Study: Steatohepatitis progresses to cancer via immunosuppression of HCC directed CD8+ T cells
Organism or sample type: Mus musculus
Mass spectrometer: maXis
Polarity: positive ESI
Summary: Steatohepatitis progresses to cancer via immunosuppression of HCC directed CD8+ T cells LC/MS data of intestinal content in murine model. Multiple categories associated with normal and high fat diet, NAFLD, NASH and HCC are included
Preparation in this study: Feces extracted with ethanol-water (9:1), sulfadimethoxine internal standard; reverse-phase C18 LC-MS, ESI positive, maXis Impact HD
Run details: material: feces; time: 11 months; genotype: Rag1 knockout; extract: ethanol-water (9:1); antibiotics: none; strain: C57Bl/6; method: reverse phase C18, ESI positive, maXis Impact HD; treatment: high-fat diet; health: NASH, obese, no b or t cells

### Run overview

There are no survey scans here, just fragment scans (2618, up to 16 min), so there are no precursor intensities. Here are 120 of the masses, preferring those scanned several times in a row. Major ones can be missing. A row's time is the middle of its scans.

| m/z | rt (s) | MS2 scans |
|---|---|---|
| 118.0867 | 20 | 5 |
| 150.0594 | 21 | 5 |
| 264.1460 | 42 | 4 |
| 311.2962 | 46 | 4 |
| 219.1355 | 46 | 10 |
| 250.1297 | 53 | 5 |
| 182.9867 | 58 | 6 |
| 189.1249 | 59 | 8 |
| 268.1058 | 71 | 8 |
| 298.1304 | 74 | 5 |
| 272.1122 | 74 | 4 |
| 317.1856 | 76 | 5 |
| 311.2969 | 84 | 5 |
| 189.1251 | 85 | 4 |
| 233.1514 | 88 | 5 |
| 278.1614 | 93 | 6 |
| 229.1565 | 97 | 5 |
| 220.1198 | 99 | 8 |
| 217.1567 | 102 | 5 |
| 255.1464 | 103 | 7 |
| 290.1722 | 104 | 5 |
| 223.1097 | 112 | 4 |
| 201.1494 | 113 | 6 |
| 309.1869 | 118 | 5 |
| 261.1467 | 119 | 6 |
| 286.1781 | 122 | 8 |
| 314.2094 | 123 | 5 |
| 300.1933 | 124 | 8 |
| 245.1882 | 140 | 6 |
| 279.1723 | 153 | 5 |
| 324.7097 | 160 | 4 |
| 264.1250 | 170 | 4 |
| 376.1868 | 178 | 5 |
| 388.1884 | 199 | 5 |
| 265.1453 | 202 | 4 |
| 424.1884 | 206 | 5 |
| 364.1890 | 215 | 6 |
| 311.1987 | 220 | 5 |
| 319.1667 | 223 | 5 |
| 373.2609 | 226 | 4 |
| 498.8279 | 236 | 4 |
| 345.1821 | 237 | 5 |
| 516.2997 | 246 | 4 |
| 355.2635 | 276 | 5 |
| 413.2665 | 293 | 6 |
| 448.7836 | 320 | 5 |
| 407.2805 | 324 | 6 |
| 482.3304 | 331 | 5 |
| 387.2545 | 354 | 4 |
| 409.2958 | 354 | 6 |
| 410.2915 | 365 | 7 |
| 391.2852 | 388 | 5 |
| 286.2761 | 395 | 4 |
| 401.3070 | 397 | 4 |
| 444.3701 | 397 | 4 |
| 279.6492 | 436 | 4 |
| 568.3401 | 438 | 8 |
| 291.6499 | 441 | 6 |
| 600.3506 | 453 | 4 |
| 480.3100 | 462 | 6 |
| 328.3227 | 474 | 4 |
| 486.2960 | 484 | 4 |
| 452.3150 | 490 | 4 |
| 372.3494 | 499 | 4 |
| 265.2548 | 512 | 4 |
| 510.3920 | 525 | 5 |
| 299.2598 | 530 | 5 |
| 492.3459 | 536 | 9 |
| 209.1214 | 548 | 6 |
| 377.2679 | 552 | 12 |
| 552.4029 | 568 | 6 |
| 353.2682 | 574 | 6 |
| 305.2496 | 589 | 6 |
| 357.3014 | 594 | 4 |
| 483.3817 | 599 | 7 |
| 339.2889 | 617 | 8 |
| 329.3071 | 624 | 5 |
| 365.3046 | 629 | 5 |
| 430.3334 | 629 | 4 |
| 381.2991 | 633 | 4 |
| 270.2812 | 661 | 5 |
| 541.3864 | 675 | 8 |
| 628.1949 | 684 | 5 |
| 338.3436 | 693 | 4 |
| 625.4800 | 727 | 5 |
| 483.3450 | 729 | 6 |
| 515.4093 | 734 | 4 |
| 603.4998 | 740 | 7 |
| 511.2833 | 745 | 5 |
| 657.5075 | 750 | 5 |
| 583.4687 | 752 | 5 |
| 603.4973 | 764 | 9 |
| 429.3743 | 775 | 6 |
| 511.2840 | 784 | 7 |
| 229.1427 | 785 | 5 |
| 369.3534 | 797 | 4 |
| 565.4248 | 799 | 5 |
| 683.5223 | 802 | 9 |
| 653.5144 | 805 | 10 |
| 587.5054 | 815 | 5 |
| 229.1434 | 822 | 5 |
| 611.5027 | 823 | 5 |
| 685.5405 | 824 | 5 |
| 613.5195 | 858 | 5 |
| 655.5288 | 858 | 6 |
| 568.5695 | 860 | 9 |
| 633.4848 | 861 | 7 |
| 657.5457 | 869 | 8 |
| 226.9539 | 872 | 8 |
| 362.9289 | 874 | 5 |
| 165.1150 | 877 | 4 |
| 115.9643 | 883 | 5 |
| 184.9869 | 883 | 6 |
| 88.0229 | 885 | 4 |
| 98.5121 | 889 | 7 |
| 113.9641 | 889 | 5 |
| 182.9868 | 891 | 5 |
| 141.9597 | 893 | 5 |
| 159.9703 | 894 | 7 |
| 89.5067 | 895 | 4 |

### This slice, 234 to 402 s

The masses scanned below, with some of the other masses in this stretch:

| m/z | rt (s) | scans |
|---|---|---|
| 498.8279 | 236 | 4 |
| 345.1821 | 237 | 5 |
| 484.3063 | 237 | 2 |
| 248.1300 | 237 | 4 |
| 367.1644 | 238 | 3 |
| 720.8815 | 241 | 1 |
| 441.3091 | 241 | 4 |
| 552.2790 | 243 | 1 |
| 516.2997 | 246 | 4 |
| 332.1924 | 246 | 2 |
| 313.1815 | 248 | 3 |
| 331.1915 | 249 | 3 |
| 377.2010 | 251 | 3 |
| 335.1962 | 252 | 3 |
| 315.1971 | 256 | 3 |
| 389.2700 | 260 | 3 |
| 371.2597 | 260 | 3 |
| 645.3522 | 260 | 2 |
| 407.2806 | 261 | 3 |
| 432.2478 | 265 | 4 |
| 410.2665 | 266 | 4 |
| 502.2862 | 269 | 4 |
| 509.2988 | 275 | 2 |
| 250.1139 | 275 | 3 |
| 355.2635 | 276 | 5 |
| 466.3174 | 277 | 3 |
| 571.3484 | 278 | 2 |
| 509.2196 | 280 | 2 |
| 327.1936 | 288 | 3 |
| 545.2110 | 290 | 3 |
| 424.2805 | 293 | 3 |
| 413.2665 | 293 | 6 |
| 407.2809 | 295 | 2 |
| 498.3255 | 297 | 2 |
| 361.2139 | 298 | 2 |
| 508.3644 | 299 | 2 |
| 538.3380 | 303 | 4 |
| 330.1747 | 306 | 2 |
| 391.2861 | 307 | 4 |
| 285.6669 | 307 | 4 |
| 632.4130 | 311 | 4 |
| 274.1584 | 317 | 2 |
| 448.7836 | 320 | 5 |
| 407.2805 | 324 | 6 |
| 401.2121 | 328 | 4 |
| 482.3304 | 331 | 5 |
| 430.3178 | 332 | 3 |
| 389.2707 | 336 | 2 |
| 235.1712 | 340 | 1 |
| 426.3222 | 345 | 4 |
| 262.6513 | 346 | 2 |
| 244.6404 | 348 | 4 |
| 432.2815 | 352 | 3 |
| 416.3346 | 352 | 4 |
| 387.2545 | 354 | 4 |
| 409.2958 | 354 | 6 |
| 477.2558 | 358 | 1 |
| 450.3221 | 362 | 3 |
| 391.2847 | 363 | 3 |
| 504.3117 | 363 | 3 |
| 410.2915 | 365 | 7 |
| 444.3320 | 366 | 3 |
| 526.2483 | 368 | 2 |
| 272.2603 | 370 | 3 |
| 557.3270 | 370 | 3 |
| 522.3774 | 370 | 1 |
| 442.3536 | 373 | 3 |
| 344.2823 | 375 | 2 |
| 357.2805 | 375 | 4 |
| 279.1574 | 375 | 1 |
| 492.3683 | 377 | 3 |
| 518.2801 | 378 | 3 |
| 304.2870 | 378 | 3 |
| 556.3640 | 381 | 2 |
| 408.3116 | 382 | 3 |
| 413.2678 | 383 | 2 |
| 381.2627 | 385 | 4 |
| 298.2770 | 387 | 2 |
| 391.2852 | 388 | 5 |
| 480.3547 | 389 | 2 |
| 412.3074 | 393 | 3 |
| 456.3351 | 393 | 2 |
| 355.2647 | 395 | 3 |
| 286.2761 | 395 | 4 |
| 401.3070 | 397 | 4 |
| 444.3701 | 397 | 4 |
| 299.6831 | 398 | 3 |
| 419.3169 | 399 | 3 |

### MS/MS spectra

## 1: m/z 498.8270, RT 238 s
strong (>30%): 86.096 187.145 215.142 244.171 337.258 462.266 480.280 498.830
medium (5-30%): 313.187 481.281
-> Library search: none. Formula: undetermined. By mass alone: 86.096 C5H12N+.

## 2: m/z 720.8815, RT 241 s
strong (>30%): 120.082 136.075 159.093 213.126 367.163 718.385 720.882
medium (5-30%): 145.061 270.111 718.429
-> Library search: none. Formula: undetermined. By mass alone: 145.061 C5H9N2O3+, 120.082 C8H10N+.

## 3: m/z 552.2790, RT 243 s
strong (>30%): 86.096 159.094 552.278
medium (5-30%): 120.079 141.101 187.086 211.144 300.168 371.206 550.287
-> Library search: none. Formula: undetermined. By mass alone: 86.096 C5H12N+.

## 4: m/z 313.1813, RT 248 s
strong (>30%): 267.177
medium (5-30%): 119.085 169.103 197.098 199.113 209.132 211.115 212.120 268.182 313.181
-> Composition C20H25O3+; not identified further.
Peaks:
- m/z 169.103 C13H13+ loss of C7H12O3
- m/z 197.098 C14H13O+ loss of C6H12O2
- m/z 199.113 C14H15O+ loss of C6H10O2
- m/z 209.132 C16H17+ loss of C4H8O3
- m/z 267.177 C19H23O+ loss of CH2O2
- m/z 313.181 C20H25O3+ (precursor)

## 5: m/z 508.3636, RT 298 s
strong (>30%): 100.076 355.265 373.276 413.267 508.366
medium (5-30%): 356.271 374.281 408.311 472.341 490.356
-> Best ion formula, uncertain: C29H50NO6+.

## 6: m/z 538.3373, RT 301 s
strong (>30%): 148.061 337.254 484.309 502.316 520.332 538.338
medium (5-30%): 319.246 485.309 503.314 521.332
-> Level 3: C29H47NO8 | [M+H]+ | Glu-CA or isomer | CC(CCC(=O)NC(CCC(=O)O)C(=O)O)C1CCC2C3C(O)CC4CC(O)CCC4(C)C3CC(O)C12C.
Peaks:
- m/z 148.061 C5H10NO4+
- m/z 484.309 C29H42NO5+ loss of 3 H2O
- m/z 502.316 C29H44NO6+ loss of 2 H2O
- m/z 538.338 C29H48NO8+ (precursor)

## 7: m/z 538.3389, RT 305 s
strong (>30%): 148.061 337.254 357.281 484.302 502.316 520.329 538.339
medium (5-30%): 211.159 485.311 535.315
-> Likely Glu-CA, CC(CCC(=O)NC(CCC(=O)O)C(=O)O)C1CCC2C3C(O)CC4CC(O)CCC4(C)C3CC(O)C12C or a close isomer (C29H47NO8, [M+H]+). Class: Steroids and steroid derivatives.
Structure candidates for C29H47NO8 [M+H]+, most likely first:
- 22% Glu-CA, CC(CCC(=O)NC(CCC(=O)O)C(=O)O)C1CCC2C3C(O)CC4CC(O)CCC4(C)C3CC(O)C12C
- 4% CC(CCC(=O)O)C1CCC2C3C(O)CC4CC(NC(CCC(=O)O)C(=O)O)CCC4(C)C3CC(O)C12C (in silico)
- 74% something else
Peaks:
- m/z 148.061 C5H10NO4+
- m/z 357.281 C24H37O2+ loss of C5H11NO6
- m/z 485.311 C26H45O8+ loss of C3H3N
- m/z 502.316 C29H44NO6+ loss of 2 H2O
- m/z 520.329 C29H46NO7+ loss of H2O
- m/z 538.339 C29H48NO8+ (precursor)

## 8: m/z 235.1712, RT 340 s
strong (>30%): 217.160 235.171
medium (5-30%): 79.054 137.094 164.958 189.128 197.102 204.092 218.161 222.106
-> Best ion formula, uncertain: C15H23O2+.

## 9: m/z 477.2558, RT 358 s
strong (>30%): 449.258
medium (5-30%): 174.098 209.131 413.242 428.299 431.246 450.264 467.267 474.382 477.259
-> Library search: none. Formula: undetermined. Precursor loses CH2O2 + H2O to 413.242.

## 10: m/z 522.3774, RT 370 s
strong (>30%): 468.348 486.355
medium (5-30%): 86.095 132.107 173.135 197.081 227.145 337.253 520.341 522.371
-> Best ion formula, uncertain: C30H52NO6+.

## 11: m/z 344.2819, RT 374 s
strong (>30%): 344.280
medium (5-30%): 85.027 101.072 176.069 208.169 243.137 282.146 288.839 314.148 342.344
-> Composition C19H38NO4+; not identified further. A better scan would help confirm this.

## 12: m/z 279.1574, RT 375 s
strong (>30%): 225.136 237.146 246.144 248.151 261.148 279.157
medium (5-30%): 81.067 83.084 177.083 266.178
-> Best ion formula, uncertain: C14H24NaO4+. A better scan would help confirm this. Some main peaks are unassigned, so the spectrum may be mixed.

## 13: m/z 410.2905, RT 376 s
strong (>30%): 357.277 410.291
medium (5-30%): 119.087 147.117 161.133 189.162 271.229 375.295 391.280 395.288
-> Best ion formula, uncertain: C23H40NO5+.

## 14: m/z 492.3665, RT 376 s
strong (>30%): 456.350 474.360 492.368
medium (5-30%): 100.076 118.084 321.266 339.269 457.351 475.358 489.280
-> Ion C29H50NO5+, likely [M+H]+ of C29H49NO5; structure open. Class: Steroids and steroid derivatives.
Structure candidates for C29H49NO5 [M+H]+, most likely first:
- 8% CCC(NC(=O)CCC(C)C1CCC2C3C(O)CC4CC(O)CCC4(C)C3CCC12C)C(=O)OC
- 7% COC(=O)C(C)CNC(=O)CCC(C)C1CCC2C3C(O)CC4CC(O)CCC4(C)C3CCC12C
- 5% CCOC(=O)CCNC(=O)CCC(C)C1CCC2C3C(O)CC4CC(O)CCC4(C)C3CCC12C
- 5% CCC1C(O)C2C3CCC(C(C)CCC(=O)NCC(=O)OC)C3(C)CCC2C2(C)CCC(O)CC12
- 4% CC(CCC(=O)NCCCCC(=O)O)C1CCC2C3CCC4CC(O)CCC4(C)C3CC(O)C12C (in silico)
- 71% something else
Peaks:
- m/z 100.076 C5H10NO+
- m/z 321.266 C17H37O5+ loss of C12H13N
- m/z 456.350 C29H46NO3+ loss of 2 H2O
- m/z 474.360 C29H48NO4+ loss of H2O
- m/z 492.368 C29H50NO5+ (precursor)

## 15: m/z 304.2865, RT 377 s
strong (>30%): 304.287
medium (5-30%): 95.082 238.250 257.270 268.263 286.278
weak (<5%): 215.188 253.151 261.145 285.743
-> Best ion formula, uncertain: C17H38NO3+.

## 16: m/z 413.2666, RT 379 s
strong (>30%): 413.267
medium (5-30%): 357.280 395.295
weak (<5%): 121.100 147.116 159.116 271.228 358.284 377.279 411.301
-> Best ion formula, uncertain: C24H38NaO4+.

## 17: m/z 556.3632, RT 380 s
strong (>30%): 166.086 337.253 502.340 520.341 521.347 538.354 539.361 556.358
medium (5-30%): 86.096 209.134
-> Best ion formula, uncertain: C33H50NO6+. Class: Steroids and steroid derivatives.
Structure candidates for C33H49NO6 [M+H]+, most likely first:
- 10% Phe-CA, CC(CCC(=O)NC(Cc1ccccc1)C(=O)O)C1CCC2C3C(O)CC4CC(O)CCC4(C)C3CC(O)C12C
- 5% COC(=O)C(NC(=O)CCC(C)C1CCC2C3C(O)CC4CC(O)CCC4(C)C3CC(O)C12C)c1ccccc1
- 5% CCOC(=O)c1ccc(NC(=O)CCC(C)C2CCC3C4C(O)CC5CC(O)CCC5(C)C4CC(O)C23C)cc1
- 4% CCOC(=O)c1cccc(NC(=O)CCC(C)C2CCC3C4C(O)CC5CC(O)CCC5(C)C4CC(O)C23C)c1
- 76% something else
Peaks:
- m/z 86.096 C5H12N+
- m/z 166.086 C9H12NO2+
- m/z 209.134 C16H17+
- m/z 337.253 C24H33O+
- m/z 520.341 C33H46NO4+ loss of 2 H2O
- m/z 538.354 C33H48NO5+ loss of H2O

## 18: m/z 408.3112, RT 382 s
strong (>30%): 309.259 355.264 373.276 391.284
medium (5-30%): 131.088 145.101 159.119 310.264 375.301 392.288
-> Likely 12-Ketolithocholic acid, CC(CCC(=O)O)C1CCC2C3CCC4CC(O)CCC4(C)C3CC(=O)C12C or a close isomer (C24H38O4, [M+NH4]+). Class: Steroids and steroid derivatives.
Structure candidates for C24H38O4 [M+NH4]+, most likely first:
- 46% 12-Ketolithocholic acid, CC(CCC(=O)O)C1CCC2C3CCC4CC(O)CCC4(C)C3CC(=O)C12C
- 7% 3a,7k-chenodeoxy-cholic-acid, CC(CCC(=O)O)C1CCC2C3C(=O)CC4CC(O)CCC4(C)C3CCC12C
- 4% 3beta-Hydroxy-11-oxo-5beta-cholan-24-oic Acid, CC(CCC(=O)O)C1CCC2C3CCC4CC(O)CCC4(C)C3C(=O)CC12C
- 3% CC(CCC(=O)O)C1CCC2C3CCC4CCCCC4(C)C3C(=O)C(O)C12C
- 40% something else
Peaks:
- m/z 145.101 C11H13+
- m/z 159.119 C12H15+
- m/z 309.259 C23H33+
- m/z 355.264 C24H35O2+ loss of 2 H2O + NH3
- m/z 373.276 C24H37O3+ loss of H2O + NH3
- m/z 391.284 C24H39O4+ loss of NH3

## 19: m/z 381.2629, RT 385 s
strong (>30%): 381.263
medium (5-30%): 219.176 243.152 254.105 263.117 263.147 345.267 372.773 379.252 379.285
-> Best ion formula, uncertain: C22H37O5+. A better scan would help confirm this.

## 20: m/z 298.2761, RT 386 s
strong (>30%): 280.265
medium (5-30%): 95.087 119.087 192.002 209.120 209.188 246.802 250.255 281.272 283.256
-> Ion C18H36NO2+, likely [M+H]+ of C18H35NO2; structure open.
Peaks:
- m/z 95.087 C7H11+
- m/z 119.087 C9H11+
- m/z 250.255 C17H32N+ loss of CH4O2
- m/z 280.265 C18H34NO+ loss of H2O

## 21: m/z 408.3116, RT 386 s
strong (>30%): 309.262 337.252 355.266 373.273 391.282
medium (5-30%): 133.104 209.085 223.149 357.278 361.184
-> Ion C24H42NO4+, likely [M+NH4]+ of C24H38O4; structure open.

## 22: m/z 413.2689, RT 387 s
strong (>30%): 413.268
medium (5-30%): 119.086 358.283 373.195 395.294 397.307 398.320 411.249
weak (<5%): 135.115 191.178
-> Elutes with scan 18, and together they fit one molecule, C24H38O4, as [M+NH4]+ there and [M+Na]+ here. That would make the ion C24H38NaO4+.

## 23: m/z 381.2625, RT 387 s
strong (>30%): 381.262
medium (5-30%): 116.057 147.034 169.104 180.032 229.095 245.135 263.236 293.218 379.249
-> Best ion formula, uncertain: C22H37O5+. A better scan would help confirm this.

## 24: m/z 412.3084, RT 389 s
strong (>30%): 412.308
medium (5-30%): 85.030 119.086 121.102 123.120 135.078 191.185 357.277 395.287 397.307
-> Best ion formula, uncertain: C23H42NO5+.

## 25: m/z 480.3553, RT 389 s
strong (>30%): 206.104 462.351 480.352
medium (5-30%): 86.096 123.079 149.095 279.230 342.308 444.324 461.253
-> Best ion formula, uncertain: C24H50NO8+. A better scan would help confirm this.

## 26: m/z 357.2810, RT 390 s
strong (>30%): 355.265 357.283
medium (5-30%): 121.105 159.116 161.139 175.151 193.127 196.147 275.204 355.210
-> Composition C24H37O2+; not identified further. A better scan would help confirm this.

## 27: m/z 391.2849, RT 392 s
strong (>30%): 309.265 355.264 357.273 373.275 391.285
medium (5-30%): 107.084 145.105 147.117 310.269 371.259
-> Composition C24H39O4+; not identified further.

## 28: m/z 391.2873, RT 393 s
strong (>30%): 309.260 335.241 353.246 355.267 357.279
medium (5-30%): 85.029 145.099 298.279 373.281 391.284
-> Ion C24H39O4+, likely [M+H]+ of C24H38O4; structure open.

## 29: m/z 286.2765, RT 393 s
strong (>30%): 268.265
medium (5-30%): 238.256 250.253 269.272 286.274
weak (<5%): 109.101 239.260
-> [M+H]+ of C17H35NO2; a weak lead is 1-aminoheptadec-3-ene-1,2-diol, CCCCCCCCCCCCCC=CC(O)C(N)O or something close to it.
Peaks:
- m/z 109.101 C8H13+
- m/z 238.256 C16H32N+ loss of CH4O2
- m/z 250.253 C17H32N+ loss of 2 H2O
- m/z 268.265 C17H34NO+ loss of H2O
- m/z 286.274 C17H36NO2+ (precursor)

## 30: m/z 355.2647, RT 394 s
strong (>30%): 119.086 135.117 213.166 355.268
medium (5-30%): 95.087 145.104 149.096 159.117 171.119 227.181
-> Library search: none. Tentative formulas, best first: C24H35O2+ 0.68. Assuming C24H35O2+: assigned ions: 227.181 C17H23+, 213.166 C16H21+, 171.119 C13H15+, 159.117 C12H15+, 149.096 C10H13O+, 135.117 C10H15+, 119.086 C9H11+, 95.087 C7H11+.

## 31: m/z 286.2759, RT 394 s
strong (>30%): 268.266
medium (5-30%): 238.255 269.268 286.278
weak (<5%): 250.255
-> Ion C17H36NO2+, likely [M+H]+ of C17H35NO2; structure open. A better scan would help confirm this.
Peaks:
- m/z 238.255 C16H32N+ loss of CH4O2
- m/z 250.255 C17H32N+ loss of 2 H2O
- m/z 268.266 C17H34NO+ loss of H2O
- m/z 286.278 C17H36NO2+ (precursor)

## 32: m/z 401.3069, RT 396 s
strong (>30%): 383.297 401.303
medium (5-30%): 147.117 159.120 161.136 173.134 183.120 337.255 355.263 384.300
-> [M+H-2H2O]+ of C26H44O5; a weak lead is CCOC(=O)CCC(C)C1CCC2C3C(O)C(O)C4CC(O)CCC4(C)C3CCC12C or something close to it.
Structure candidates for C26H44O5 [M+H-2H2O]+, most likely first:
- 40% CCOC(=O)CCC(C)C1CCC2C3C(O)C(O)C4CC(O)CCC4(C)C3CCC12C
- 60% something else
Peaks:
- m/z 147.117 C11H15+
- m/z 173.134 C13H17+
- m/z 337.255 C24H33O+
- m/z 355.263 C24H35O2+ loss of C2H6O
- m/z 383.297 C26H39O2+ loss of H2O
- m/z 401.303 C26H41O3+ (precursor)

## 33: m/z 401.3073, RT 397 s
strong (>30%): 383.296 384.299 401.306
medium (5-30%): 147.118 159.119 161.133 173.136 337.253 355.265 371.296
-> [M+H-2H2O]+ of C26H44O5; a weak lead is CCOC(=O)CCC(C)C1CCC2C3C(O)C(O)C4CC(O)CCC4(C)C3CCC12C or something close to it. Class: Steroids and steroid derivatives.
Structure candidates for C26H44O5 [M+H-2H2O]+, most likely first:
- 40% CCOC(=O)CCC(C)C1CCC2C3C(O)C(O)C4CC(O)CCC4(C)C3CCC12C
- 60% something else
Peaks:
- m/z 147.118 C11H15+
- m/z 159.119 C12H15+
- m/z 161.133 C12H17+
- m/z 337.253 C24H33O+
- m/z 355.265 C24H35O2+ loss of C2H6O
- m/z 371.296 C25H39O2+ loss of CH2O
- m/z 383.296 C26H39O2+ loss of H2O
- m/z 401.306 C26H41O3+ (precursor)

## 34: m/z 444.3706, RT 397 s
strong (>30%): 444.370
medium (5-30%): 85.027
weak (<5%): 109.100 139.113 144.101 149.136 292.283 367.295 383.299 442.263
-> Composition C25H50NO5+; not identified further.

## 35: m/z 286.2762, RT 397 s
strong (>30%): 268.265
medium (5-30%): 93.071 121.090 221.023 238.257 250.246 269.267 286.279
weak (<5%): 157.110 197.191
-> Ion C17H36NO2+, likely [M+H]+ of C17H35NO2; structure open.
Peaks:
- m/z 93.071 C7H9+
- m/z 197.191 C13H25O+ loss of C4H11NO
- m/z 268.265 C17H34NO+ loss of H2O

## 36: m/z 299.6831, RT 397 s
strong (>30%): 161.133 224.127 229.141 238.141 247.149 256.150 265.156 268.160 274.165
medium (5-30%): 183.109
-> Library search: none. Formula: undetermined.

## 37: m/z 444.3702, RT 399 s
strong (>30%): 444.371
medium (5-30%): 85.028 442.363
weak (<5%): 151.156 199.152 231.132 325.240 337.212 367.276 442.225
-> Best ion formula, uncertain: C25H50NO5+.

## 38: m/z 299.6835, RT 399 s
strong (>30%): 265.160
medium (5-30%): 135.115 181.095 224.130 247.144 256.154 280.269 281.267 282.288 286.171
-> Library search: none. Formula: undetermined.

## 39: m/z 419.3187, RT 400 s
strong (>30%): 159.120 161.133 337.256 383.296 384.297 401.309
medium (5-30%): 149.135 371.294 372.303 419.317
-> Elutes with scan 32, and the two masses fit one molecule, C26H44O5, as [M+H-2H2O]+ there and [M+H-H2O]+ here. So this ion is probably C26H43O4+.
Peaks:
- m/z 161.133 C12H17+
- m/z 337.256 C24H33O+
- m/z 371.294 C25H39O2+ loss of CH4O2
- m/z 383.296 C26H39O2+ loss of 2 H2O
- m/z 401.309 C26H41O3+ loss of H2O
- m/z 419.317 C26H43O4+ (precursor)

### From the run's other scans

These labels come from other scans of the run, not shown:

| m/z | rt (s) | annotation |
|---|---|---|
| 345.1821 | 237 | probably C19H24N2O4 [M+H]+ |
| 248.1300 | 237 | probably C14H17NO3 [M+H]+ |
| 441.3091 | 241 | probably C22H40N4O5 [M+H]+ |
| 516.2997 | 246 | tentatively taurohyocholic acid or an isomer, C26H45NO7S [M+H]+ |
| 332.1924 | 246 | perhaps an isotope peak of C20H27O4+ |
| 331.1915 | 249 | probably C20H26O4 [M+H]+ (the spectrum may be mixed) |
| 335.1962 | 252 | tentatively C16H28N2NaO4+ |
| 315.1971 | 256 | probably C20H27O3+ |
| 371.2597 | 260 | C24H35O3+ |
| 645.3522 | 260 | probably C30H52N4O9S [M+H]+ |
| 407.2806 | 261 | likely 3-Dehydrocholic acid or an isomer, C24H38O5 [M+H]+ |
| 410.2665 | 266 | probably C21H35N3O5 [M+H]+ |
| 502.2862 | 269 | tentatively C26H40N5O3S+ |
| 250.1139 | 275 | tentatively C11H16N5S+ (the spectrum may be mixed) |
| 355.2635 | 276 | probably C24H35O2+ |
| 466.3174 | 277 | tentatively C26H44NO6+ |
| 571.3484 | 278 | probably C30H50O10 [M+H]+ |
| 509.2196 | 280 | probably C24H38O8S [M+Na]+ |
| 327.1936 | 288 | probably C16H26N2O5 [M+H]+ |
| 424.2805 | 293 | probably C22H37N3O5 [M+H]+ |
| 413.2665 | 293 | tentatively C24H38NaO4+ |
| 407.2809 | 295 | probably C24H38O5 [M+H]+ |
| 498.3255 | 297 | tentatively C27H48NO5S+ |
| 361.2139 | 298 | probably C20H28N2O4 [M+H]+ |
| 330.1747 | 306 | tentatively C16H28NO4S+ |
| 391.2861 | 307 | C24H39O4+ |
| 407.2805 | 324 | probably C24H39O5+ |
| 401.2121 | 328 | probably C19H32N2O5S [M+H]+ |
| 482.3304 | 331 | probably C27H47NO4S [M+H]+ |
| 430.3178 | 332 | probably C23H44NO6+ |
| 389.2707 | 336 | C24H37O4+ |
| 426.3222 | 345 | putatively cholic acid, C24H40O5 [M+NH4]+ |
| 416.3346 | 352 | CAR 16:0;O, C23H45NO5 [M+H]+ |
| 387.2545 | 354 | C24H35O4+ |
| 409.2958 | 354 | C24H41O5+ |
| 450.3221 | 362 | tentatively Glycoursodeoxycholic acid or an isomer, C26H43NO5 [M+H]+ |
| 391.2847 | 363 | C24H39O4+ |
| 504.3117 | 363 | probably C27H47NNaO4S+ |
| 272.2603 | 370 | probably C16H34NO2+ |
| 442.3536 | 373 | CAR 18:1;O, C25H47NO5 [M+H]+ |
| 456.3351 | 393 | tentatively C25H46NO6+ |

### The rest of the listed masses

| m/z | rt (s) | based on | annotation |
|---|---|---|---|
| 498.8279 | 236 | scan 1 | unlabelled |
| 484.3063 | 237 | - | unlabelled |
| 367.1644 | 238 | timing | probably [M+Na]+ of the molecule that gives 345.1821 (C19H24N2O4) |
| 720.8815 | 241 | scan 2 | unlabelled |
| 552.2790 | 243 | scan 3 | unlabelled |
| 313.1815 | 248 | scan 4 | C20H25O3+ |
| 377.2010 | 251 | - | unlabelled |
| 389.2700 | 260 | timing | probably [M+H-H2O]+ of the molecule that gives 407.2806 (likely 3-Dehydrocholic acid or an isomer) |
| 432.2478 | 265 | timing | probably [M+Na]+ of the molecule that gives 410.2665 (C21H35N3O5) |
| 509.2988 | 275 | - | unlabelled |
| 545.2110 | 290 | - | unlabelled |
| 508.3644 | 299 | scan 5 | tentatively C29H50NO6+ |
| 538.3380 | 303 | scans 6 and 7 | likely Glu-CA or an isomer, C29H47NO8 [M+H]+ |
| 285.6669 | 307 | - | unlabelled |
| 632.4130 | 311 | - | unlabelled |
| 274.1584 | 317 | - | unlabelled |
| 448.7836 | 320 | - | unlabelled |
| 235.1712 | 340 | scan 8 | tentatively C15H23O2+ |
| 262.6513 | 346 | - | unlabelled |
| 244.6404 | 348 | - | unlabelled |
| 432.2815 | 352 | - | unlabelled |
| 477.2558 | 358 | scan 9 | unlabelled |
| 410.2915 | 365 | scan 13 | tentatively C23H40NO5+ |
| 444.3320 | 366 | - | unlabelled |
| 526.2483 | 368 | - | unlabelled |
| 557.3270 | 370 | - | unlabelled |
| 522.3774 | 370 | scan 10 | tentatively C30H52NO6+ |
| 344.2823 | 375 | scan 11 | probably C19H38NO4+ |
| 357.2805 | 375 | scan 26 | probably C24H37O2+ |
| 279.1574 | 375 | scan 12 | tentatively C14H24NaO4+ (the spectrum may be mixed) |
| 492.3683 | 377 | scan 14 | probably C29H49NO5 [M+H]+ |
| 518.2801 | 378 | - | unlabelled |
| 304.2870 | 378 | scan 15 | tentatively C17H38NO3+ |
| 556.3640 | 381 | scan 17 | tentatively C33H50NO6+ |
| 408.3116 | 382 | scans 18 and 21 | likely 12-Ketolithocholic acid or an isomer, C24H38O4 [M+NH4]+ |
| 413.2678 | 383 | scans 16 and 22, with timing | probably [M+Na]+ of the molecule that gives 408.3116 (likely 12-Ketolithocholic acid or an isomer) |
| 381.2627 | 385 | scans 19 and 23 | tentatively C22H37O5+ |
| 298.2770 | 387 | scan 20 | probably C18H35NO2 [M+H]+ |
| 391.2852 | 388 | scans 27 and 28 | probably C24H38O4 [M+H]+ |
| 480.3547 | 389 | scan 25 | tentatively C24H50NO8+ |
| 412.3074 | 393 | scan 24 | tentatively C23H42NO5+ |
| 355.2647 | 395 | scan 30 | unlabelled |
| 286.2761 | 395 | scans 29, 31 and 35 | tentatively 1-aminoheptadec-3-ene-1,2-diol or an isomer, C17H35NO2 [M+H]+ |
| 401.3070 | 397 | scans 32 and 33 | tentatively CCOC(=O)CCC(C)C1CCC2C3C(O)C(O)C4CC(O)CCC4(C)C3CCC12C or an isomer, C26H44O5 [M+H-2H2O]+ |
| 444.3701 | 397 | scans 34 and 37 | probably C25H50NO5+ |
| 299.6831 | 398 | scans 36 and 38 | unlabelled |
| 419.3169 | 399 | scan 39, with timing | probably [M+H-H2O]+ of the molecule that gives 401.3070 (C26H44O5) |

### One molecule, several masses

- At 237 s, 2 masses probably come from one molecule, C19H24N2O4: 345.1821 [M+H]+ and 367.1644 [M+Na]+.
- At 261 s, 2 masses probably come from one molecule, likely 3-Dehydrocholic acid or an isomer (C24H38O5): 407.2806 [M+H]+ and 389.2700 [M+H-H2O]+.
- At 266 s, 2 masses probably come from one molecule, C21H35N3O5: 410.2665 [M+H]+ and 432.2478 [M+Na]+.
- At 382 s, 2 masses probably come from one molecule, likely 12-Ketolithocholic acid or an isomer (C24H38O4): 408.3116 [M+NH4]+ and 413.2678 [M+Na]+.
- At 397 s, 2 masses probably come from one molecule, tentatively CCOC(=O)CCC(C)C1CCC2C3C(O)C(O)C4CC(O)CCC4(C)C3CCC12C or an isomer (C26H44O5): 401.3070 [M+H-2H2O]+ and 419.3169 [M+H-H2O]+.